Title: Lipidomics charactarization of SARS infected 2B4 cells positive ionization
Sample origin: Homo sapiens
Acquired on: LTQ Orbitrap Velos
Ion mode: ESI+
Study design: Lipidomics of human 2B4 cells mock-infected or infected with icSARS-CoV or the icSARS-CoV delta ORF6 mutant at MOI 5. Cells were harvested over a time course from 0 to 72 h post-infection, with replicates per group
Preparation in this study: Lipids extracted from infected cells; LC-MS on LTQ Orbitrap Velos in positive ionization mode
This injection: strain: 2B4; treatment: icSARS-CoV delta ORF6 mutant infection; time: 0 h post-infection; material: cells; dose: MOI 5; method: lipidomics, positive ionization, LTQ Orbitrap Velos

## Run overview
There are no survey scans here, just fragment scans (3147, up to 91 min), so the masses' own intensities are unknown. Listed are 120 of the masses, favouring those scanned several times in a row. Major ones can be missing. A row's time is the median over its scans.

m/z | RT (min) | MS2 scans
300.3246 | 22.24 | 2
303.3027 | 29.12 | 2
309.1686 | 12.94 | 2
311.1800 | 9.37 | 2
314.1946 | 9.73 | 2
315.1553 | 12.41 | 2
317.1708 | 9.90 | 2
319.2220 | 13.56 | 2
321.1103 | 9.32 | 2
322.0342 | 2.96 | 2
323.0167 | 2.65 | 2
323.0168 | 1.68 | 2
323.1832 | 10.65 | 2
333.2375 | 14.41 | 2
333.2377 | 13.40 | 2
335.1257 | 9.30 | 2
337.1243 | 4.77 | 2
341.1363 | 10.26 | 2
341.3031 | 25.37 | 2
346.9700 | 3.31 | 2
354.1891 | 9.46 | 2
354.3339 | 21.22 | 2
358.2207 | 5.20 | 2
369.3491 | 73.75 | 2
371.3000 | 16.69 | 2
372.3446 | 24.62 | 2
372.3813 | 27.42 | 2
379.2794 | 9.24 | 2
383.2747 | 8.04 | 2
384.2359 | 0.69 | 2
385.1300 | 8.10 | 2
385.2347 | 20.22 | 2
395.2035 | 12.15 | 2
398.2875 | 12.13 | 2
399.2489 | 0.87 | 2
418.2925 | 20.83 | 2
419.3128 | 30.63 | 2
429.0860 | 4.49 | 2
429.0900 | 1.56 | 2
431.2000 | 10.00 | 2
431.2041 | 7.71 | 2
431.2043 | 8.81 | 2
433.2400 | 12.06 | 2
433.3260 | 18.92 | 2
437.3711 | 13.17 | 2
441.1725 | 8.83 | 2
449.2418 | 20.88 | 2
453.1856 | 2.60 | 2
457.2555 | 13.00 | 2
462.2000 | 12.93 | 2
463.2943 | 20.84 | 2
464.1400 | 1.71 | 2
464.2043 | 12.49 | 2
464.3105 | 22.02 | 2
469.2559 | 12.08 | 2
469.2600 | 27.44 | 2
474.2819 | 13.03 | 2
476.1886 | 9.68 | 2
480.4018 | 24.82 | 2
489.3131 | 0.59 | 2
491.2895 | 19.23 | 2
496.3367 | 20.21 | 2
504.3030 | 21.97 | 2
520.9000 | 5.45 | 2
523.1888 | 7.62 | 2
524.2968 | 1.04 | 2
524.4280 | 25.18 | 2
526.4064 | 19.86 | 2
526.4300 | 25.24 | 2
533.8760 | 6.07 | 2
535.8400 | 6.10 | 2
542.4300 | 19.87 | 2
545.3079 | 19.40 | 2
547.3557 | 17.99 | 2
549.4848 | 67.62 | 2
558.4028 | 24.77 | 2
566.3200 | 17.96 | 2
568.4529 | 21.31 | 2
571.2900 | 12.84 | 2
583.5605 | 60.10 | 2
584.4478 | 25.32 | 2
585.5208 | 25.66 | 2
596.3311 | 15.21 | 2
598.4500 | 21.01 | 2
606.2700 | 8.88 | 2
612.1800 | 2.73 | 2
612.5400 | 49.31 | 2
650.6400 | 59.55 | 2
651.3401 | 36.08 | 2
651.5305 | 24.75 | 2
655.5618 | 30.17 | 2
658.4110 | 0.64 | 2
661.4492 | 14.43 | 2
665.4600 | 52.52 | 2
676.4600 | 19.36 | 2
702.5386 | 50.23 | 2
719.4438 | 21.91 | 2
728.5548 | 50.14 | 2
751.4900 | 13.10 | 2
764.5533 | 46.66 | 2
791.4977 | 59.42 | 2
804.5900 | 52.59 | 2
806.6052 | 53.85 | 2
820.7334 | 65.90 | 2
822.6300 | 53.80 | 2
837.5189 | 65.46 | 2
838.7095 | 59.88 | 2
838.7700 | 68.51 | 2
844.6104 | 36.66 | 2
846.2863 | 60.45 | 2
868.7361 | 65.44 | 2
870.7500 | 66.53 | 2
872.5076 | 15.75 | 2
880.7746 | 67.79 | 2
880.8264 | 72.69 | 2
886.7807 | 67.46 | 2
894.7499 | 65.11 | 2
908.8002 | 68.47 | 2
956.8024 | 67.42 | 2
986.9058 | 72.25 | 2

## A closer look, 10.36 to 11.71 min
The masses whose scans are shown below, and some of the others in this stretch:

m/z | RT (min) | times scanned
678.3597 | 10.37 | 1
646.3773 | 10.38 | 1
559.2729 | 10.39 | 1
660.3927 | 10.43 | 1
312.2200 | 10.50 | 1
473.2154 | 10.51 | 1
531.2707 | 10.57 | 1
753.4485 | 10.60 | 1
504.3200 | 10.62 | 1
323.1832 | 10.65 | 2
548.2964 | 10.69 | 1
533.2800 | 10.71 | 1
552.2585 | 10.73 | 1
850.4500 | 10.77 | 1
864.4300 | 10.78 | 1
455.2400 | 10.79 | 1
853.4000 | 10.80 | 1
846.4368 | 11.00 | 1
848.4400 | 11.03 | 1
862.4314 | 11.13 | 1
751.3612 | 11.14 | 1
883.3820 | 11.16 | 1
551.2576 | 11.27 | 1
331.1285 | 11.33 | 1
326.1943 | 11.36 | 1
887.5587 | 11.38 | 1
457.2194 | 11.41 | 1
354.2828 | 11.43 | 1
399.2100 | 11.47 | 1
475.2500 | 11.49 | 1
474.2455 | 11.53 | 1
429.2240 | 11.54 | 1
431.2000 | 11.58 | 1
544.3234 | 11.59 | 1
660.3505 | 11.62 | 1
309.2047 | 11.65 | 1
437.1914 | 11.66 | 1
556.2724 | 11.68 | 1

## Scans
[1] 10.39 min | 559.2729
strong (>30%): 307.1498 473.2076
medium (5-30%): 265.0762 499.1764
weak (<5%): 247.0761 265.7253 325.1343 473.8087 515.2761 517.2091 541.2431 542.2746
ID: Best ion formula, uncertain: C28H39N4O8+. This ion alone may not settle the call.

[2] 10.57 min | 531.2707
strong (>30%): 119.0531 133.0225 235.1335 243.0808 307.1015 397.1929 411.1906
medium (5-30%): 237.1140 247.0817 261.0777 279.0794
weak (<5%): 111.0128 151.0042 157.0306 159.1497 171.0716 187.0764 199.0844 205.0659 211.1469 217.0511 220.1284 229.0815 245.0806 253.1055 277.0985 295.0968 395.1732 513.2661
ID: Best ion formula, uncertain: C33H39O6+. This ion alone may not settle the call. Much of the strong signal is not assigned to this ion.

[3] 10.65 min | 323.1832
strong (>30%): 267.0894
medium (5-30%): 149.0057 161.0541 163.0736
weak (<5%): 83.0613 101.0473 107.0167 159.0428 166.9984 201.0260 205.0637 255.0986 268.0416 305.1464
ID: Best ion formula, uncertain: C18H27O5+. A better scan would help confirm this. Much of the strong signal is not assigned to this ion.

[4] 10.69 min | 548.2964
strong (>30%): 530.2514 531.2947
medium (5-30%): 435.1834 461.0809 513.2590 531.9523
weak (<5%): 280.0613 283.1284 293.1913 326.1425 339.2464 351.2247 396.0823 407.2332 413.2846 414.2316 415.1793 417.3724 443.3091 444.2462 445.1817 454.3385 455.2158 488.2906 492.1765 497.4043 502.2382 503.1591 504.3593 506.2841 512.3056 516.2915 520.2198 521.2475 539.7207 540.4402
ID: Best ion formula, uncertain: C33H42NO6+. A better scan would help confirm this.
Assigned peaks: 513.2590: C33H37O5+ loss of H2O + NH3; 531.2947: C33H41NO5+•

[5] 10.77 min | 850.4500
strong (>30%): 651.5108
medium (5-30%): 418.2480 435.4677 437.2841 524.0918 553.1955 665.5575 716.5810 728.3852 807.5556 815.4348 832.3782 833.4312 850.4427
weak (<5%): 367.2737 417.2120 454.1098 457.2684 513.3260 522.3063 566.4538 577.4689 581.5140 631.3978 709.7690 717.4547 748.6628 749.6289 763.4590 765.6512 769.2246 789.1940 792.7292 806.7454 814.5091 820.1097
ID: Best ion formula, uncertain: C42H69NNaO15+. A better scan would help confirm this.

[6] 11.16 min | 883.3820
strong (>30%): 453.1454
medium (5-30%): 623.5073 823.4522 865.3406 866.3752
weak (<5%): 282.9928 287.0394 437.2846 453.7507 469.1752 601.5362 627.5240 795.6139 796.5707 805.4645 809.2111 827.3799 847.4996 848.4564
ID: Best ion formula, uncertain: C48H49F2N10O5+. A better scan would help confirm this.
Assigned peaks: 866.3752: C48H48F2N10O4+•
Chance of each structure for C48H48F2N10O5 [M+H]+: Orforglipron, Cc1cc(-n2nc3c(c2-n2ccn(-c4ccc5c(cnn5C)c4F)c2=O)C(C)N(C(=O)c2cc4cc(C5CCOC(C)(C)C5)ccc4n2C2(c4noc(=O)[nH]4)CC2C)CC3)cc(C)c1F: 14%; none of these: 86%

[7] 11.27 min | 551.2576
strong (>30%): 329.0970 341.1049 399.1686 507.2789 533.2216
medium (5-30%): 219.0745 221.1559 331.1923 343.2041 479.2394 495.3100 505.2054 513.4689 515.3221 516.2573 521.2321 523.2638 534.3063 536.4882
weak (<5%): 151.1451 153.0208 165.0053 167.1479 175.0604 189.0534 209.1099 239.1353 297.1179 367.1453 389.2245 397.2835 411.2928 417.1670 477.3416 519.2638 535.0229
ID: Best ion formula, uncertain: C30H40NaO8+. A better scan would help confirm this.

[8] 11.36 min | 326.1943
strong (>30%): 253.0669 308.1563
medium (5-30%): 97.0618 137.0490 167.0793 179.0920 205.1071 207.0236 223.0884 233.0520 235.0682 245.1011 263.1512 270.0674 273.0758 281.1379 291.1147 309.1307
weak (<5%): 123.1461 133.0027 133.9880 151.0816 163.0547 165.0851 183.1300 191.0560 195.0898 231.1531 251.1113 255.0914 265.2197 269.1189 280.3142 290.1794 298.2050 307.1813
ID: Composition C17H28NO5+; not identified further. A better scan would help confirm this. Much of the strong signal is not assigned to this ion.

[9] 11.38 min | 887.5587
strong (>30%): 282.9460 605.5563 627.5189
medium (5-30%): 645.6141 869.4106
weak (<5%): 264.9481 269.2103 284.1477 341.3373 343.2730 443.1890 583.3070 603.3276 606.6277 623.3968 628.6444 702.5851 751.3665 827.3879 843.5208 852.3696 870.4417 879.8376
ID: Likely the lipid PI 38:4 (C47H83O13P, [M+H]+). A better scan would help confirm this.
Assigned peaks: 282.9460: C6H4O11P+; 627.5189: C37H71O7+; 645.6141: C43H81O3+

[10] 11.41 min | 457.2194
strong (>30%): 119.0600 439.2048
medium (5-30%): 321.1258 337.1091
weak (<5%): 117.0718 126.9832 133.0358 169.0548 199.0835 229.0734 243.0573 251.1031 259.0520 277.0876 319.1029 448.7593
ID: Best ion formula, uncertain: C26H33O7+. This ion alone may not settle the call. Much of the strong signal is not assigned to this ion.

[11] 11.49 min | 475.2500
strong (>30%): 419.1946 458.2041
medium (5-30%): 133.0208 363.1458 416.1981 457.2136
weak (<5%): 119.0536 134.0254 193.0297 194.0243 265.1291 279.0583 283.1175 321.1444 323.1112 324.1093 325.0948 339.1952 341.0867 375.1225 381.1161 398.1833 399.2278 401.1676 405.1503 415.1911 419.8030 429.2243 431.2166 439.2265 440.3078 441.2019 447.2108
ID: Best ion formula, uncertain: C28H35N4OS+. Much of the strong signal is not assigned to this ion.

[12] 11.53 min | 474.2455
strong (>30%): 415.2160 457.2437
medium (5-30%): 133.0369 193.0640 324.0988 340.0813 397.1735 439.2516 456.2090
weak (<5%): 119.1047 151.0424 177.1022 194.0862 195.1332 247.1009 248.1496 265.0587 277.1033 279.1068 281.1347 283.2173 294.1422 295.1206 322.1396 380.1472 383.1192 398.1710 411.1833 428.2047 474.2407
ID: Best ion formula, uncertain: C26H36NO7+. A better scan would help confirm this.
Assigned peaks: 193.0640: C14H9O+; 428.2047: C24H30NO6+ loss of C2H6O; 457.2437: C26H35NO6+•; 474.2407: precursor

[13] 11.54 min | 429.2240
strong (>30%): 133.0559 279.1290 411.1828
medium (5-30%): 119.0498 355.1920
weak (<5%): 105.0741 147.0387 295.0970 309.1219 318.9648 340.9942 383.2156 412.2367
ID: Best ion formula, uncertain: C25H33O6+. A better scan would help confirm this. Much of the strong signal is not assigned to this ion.

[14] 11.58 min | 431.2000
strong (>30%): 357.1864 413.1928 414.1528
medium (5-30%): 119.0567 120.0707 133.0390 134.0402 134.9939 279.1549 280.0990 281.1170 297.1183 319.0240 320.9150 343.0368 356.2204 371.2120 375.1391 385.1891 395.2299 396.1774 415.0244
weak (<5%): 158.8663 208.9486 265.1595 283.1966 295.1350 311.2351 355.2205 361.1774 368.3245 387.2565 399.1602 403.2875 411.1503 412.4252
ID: Best ion formula, uncertain: C22H32NaO7+. A better scan would help confirm this.

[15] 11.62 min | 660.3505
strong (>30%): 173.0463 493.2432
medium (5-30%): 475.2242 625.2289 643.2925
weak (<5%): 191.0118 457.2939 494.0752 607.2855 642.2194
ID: Composition C39H50NO8+; not identified further. Class: Benzene and substituted derivatives. A better scan would help confirm this.
Assigned peaks: 173.0463: C10H7NO2+•; 493.2432: C29H35NO6+•

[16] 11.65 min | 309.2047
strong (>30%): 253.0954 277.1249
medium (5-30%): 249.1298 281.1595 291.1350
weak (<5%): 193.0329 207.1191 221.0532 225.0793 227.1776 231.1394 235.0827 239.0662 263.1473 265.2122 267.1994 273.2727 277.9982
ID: Composition C18H29O4+; not identified further. A better scan would help confirm this. Much of the strong signal is not assigned to this ion.

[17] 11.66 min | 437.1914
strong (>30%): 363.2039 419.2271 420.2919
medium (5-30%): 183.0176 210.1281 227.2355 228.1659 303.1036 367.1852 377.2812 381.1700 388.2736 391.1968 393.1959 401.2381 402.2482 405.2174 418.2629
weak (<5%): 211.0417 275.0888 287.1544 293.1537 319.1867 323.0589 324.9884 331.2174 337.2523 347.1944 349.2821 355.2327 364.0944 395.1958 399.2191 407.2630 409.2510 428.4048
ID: Best ion formula, uncertain: C24H30NaO6+. A better scan would help confirm this. Much of the strong signal is not assigned to this ion.

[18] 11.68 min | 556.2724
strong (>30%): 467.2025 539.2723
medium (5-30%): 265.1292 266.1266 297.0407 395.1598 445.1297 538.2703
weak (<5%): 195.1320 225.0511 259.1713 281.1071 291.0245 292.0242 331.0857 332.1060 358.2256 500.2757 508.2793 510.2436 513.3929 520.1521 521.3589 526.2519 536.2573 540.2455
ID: Best ion formula, uncertain: C27H42NO11+. Class: Carboxylic acids and derivatives. A better scan would help confirm this.
Assigned peaks: 467.2025: C27H31O7+; 539.2723: C27H41NO10+•

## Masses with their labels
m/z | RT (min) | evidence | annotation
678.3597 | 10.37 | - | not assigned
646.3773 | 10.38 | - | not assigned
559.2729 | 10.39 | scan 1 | tentatively C28H39N4O8+
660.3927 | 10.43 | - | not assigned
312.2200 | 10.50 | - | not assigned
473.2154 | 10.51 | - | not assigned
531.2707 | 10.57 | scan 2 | tentatively C33H39O6+ (the spectrum may be mixed)
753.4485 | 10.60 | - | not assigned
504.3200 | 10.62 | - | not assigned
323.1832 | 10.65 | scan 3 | tentatively C18H27O5+ (the spectrum may be mixed)
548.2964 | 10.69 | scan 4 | tentatively C33H42NO6+
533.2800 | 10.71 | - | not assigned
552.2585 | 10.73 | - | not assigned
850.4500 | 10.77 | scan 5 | tentatively C42H69NNaO15+
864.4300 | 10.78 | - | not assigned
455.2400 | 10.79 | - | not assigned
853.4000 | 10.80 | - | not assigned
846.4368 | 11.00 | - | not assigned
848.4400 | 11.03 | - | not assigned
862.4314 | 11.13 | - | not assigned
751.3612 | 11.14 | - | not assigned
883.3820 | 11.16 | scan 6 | tentatively C48H49F2N10O5+
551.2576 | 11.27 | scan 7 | tentatively C30H40NaO8+
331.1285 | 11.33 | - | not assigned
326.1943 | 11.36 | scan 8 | probably C17H28NO5+ (the spectrum may be mixed)
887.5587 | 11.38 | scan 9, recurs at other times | likely PI 38:4, C47H83O13P [M+H]+ (perhaps background, or a peak's tail)
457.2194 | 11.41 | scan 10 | tentatively C26H33O7+ (the spectrum may be mixed)
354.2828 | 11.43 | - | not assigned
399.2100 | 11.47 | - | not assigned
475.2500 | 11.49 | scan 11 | tentatively C28H35N4OS+ (the spectrum may be mixed)
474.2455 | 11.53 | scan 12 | tentatively C26H36NO7+
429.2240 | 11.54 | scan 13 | tentatively C25H33O6+ (the spectrum may be mixed)
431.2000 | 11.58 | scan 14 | tentatively C22H32NaO7+
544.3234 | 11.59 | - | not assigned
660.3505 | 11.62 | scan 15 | probably C39H50NO8+
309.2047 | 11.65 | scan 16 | probably C18H29O4+ (the spectrum may be mixed)
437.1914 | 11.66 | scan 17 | tentatively C24H30NaO6+ (the spectrum may be mixed)
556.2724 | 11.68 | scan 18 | tentatively C27H42NO11+